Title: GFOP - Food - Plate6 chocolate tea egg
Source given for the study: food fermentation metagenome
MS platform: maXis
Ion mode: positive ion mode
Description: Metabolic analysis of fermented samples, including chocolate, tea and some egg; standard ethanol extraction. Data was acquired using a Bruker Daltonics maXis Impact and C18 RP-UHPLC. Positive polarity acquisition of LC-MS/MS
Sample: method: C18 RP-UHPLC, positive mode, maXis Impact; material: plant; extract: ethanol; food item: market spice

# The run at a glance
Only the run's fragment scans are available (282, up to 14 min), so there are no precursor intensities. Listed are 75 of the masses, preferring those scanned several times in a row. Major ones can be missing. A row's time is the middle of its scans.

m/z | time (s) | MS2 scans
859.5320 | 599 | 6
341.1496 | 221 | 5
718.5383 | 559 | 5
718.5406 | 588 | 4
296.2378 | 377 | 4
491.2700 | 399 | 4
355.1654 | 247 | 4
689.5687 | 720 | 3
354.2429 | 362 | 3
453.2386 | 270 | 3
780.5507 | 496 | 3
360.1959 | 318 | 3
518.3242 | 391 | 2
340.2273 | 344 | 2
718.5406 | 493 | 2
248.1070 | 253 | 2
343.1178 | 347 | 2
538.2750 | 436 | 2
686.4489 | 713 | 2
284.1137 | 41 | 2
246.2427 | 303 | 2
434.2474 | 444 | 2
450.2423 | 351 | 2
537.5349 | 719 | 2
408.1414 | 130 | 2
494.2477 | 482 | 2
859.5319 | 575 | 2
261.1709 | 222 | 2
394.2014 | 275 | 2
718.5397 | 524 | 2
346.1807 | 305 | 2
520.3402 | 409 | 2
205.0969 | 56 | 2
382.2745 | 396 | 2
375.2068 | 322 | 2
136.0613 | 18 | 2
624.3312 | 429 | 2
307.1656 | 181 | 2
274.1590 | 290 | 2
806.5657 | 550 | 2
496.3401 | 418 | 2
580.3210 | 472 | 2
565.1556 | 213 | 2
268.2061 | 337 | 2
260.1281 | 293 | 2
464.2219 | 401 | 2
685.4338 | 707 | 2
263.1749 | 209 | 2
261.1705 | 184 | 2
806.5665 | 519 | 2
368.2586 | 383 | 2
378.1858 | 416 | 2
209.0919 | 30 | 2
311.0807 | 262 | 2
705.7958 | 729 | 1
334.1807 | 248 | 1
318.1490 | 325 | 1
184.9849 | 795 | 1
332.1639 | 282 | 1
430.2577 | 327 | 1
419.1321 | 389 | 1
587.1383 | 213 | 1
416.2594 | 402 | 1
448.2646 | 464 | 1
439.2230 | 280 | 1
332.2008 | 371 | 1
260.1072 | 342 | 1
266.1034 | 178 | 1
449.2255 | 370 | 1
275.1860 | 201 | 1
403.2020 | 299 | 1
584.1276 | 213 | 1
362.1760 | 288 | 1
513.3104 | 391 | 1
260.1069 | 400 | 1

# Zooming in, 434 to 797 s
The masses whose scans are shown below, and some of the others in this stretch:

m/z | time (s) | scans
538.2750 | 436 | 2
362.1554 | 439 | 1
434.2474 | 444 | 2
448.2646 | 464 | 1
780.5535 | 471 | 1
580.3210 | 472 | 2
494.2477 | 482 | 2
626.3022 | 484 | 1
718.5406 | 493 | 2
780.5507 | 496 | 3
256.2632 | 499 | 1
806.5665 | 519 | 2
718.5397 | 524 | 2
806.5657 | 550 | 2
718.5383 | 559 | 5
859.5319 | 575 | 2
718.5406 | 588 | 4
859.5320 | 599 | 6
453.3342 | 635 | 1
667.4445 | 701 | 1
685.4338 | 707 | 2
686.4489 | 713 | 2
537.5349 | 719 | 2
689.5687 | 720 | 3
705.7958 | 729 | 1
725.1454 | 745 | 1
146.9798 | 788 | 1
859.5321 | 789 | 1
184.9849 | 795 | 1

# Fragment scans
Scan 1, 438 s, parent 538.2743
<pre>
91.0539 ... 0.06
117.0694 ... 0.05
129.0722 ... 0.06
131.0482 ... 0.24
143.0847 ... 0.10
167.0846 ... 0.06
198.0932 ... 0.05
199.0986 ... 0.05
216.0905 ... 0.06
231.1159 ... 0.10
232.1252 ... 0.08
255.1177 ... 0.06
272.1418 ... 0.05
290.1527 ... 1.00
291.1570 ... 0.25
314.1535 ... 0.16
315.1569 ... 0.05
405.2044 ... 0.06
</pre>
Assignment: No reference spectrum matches. Candidate ion formulas, none certain: C28H45NO5PS+, score 0.08. Fragments with one fitting formula: 143.0847 C11H11+, 117.0694 C9H9+, 91.0539 C7H7+.

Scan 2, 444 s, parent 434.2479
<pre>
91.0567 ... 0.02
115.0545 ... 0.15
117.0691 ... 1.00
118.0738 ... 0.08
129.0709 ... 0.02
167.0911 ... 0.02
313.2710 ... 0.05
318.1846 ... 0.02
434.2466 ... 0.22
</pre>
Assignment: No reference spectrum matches. No formula scored well. Fragments with one fitting formula: 117.0691 C9H9+, 115.0545 C9H7+.

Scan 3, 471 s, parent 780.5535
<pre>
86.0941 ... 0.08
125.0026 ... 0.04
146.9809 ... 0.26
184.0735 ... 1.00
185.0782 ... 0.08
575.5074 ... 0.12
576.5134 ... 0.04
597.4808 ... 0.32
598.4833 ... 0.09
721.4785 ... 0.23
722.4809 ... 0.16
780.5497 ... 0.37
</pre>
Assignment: Best ion formula, uncertain: C42H80NNaO8P+.
Peaks:
- 146.9809 = C2H5NaO4P+
- 721.4785 = C39H71NaO8P+
- 722.4809 = C39H72NaO8P+•
- 780.5497 = precursor

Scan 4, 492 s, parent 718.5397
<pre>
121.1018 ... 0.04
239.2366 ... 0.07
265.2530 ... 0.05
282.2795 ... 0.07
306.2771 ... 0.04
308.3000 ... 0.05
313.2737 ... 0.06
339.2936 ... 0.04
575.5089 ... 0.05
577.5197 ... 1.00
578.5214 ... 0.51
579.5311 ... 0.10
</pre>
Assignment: Fragments are those of a phosphatidylethanolamine. Mass fits PE 34:1, C39H76NO8P, as [M+H]+.
Peaks:
- 121.1018 = C9H13+
- 239.2366 = C16H31O+
- 265.2530 = C18H33O+
- 282.2795 = C18H36NO+
- 313.2737 = C19H37O3+
- 577.5197 = C37H69O4+
- 579.5311 = C37H71O4+

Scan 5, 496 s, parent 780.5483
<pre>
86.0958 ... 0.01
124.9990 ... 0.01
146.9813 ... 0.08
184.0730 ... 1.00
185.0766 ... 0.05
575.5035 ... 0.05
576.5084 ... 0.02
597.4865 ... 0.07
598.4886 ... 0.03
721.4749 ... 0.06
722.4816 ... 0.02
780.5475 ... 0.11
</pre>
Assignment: Best ion formula, uncertain: C42H80NNaO8P+. Class: Glycerophospholipids.
Peaks:
- 146.9813 = C2H5NaO4P+
- 575.5035 = C37H67O4+
- 721.4749 = C39H71NaO8P+

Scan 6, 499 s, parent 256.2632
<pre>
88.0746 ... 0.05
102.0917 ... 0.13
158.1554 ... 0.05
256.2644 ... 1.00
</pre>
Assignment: Ion C16H34NO+, likely [M+H]+ of C16H33NO; structure open.
Ranked candidates for C16H33NO [M+H]+:
- N-heptylnonanamide, CCCCCCCCC(=O)NCCCCCCC (26%)
- N-heptyl-7-methyloctanamide, CCCCCCCNC(=O)CCCCCC(C)C (19%)
- N-(12-methyltridecyl)acetamide, CC(=O)NCCCCCCCCCCCC(C)C (11%)
- Palmitamide, CCCCCCCCCCCCCCCC(N)=O (7%)
- N-dodecylbutanamide, CCCCCCCCCCCCNC(=O)CCC (6%)
- other (31%)
Peaks:
- 88.0746 = C4H10NO+
- 102.0917 = C5H12NO+
- 256.2644 = precursor

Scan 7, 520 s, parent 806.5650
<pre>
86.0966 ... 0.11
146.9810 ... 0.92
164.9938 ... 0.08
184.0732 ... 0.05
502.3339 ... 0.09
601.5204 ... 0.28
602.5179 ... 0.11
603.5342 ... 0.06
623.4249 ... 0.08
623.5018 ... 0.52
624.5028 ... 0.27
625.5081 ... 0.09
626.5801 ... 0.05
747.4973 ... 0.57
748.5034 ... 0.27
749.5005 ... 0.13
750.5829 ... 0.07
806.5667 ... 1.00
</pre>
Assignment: Best ion formula, uncertain: C44H82NNaO8P+. Class: Glycerophospholipids.
Peaks:
- 86.0966 = C5H12N+
- 146.9810 = C2H5NaO4P+
- 603.5342 = C39H71O4+
- 806.5667 = precursor

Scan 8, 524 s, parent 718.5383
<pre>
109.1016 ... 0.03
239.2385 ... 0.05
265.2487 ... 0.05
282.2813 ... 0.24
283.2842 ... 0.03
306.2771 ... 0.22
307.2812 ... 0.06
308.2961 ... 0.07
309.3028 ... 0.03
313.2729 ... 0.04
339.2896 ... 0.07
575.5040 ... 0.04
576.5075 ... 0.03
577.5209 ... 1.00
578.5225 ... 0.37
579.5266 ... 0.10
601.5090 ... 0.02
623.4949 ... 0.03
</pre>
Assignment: Level 3: PE 34:1 | C39H76NO8P | [M+H]+. Only the total of carbons and double bonds is known.
Peaks:
- 306.2771 = C20H36NO+
- 339.2896 = C21H39O3+

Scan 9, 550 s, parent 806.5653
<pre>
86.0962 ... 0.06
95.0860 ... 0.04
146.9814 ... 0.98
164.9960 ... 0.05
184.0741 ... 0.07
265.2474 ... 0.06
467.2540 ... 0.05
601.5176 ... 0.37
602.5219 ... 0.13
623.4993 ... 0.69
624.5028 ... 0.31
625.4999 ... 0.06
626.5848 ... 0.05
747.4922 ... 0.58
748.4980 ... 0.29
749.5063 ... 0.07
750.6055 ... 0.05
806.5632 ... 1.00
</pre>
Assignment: Best ion formula, uncertain: C44H82NNaO8P+. Class: Glycerophospholipids.
Peaks:
- 86.0962 = C5H12N+
- 95.0860 = C7H11+
- 146.9814 = C2H5NaO4P+
- 747.4922 = C41H73NaO8P+
- 748.4980 = C41H74NaO8P+•
- 749.5063 = C41H75NaO8P+
- 806.5632 = precursor

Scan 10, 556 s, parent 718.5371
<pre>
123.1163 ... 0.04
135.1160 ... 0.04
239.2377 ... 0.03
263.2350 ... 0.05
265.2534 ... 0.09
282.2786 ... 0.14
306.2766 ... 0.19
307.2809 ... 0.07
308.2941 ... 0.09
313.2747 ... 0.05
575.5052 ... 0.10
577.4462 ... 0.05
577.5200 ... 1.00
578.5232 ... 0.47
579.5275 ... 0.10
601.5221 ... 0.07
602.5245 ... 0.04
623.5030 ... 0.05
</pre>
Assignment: [M+H]+ of PE 34:1, C39H76NO8P (rule-based lipid annotation).
Peaks:
- 263.2350 = C18H31O+
- 282.2786 = C18H36NO+
- 306.2766 = C20H36NO+
- 308.2941 = C20H38NO+
- 577.5200 = C37H69O4+
- 602.5245 = C35H73NO4P+

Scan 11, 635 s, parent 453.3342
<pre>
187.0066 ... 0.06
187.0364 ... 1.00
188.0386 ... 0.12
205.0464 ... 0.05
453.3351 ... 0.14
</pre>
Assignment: Best ion formula, uncertain: C28H46NaO3+.
Ranked candidates for C28H46O3 [M+Na]+:
- Cc1c(O)cc2c(c1C=O)OC(C)(CCCC(C)CCCC(C)CCCC(C)C)CC2 (11%)
- Cc1cc(O)c(C=O)c2c1OC(C)(CCCC(C)CCCC(C)CCCC(C)C)CC2 (10%)
- CC(=O)c1c(O)ccc2c1OC(C)(CCCC(C)CCCC(C)CCCC(C)C)CC2 (6%)
- CC(=O)c1cc2c(cc1O)OC(C)(CCCC(C)CCCC(C)CCCC(C)C)CC2 (4%)
- other (69%)
Peaks:
- 187.0364 = C9H8NaO3+
- 453.3351 = precursor

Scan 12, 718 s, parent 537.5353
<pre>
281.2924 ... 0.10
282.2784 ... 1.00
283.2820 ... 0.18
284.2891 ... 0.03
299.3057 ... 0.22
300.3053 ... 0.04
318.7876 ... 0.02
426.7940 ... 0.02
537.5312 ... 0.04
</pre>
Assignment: Tentatively N-[2-(hexadecanoylamino)ethyl]hexadecanamide, CCCCCCCCCCCCCCCC(=O)NCCNC(=O)CCCCCCCCCCCCCCC or a related isomer (C34H68N2O2, [M+H]+). Class: Fatty Acyls.
Peaks:
- 282.2784 = C18H36NO+
- 299.3057 = C18H39N2O+
- 537.5312 = precursor

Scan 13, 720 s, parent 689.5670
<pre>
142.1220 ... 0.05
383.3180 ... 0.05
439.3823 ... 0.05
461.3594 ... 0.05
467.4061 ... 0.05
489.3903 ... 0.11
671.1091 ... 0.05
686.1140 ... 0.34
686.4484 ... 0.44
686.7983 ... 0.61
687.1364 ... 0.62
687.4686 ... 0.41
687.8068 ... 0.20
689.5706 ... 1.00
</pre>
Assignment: Best ion formula, uncertain: C41H78NaO6+. Some main peaks are unassigned, so the spectrum may be mixed.

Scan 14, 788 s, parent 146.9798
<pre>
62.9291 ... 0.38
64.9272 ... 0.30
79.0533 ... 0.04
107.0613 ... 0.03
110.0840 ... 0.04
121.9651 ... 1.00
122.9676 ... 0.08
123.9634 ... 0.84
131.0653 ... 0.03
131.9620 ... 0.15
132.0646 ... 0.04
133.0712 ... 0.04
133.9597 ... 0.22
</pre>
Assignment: Likely inorganic or metal-containing ion.

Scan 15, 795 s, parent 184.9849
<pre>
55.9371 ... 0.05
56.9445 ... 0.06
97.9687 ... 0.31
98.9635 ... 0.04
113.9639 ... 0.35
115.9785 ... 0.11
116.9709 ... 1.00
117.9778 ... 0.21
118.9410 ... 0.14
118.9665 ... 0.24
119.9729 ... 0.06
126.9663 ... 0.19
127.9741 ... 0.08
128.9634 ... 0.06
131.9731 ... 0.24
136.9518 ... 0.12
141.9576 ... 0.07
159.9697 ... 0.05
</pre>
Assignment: Likely inorganic or metal-containing ion.

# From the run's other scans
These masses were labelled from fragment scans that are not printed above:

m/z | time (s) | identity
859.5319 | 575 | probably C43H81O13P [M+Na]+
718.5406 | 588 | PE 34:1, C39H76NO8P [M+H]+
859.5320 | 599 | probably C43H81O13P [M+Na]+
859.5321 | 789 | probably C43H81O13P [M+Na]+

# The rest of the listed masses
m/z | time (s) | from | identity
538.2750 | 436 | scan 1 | no label
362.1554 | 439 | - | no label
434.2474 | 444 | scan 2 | no label
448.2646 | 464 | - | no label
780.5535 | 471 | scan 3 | tentatively C42H80NNaO8P+
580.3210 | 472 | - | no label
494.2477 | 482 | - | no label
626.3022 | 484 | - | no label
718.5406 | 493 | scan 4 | PE 34:1, C39H76NO8P [M+H]+
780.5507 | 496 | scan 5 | tentatively C42H80NNaO8P+
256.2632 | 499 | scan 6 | probably C16H33NO [M+H]+
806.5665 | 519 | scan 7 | tentatively C44H82NNaO8P+
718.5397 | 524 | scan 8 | PE 34:1, C39H76NO8P [M+H]+
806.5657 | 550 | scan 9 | tentatively C44H82NNaO8P+
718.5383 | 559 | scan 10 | PE 34:1, C39H76NO8P [M+H]+
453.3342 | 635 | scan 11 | tentatively C28H46NaO3+
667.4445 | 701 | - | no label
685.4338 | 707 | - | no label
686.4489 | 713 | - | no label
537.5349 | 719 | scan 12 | tentatively N-[2-(hexadecanoylamino)ethyl]hexadecanamide or an isomer, C34H68N2O2 [M+H]+, usually a lab contaminant
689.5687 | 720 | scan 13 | tentatively C41H78NaO6+ (the spectrum may be mixed)
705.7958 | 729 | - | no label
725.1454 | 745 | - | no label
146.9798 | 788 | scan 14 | probably an inorganic or metal-containing ion
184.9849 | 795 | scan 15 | probably an inorganic or metal-containing ion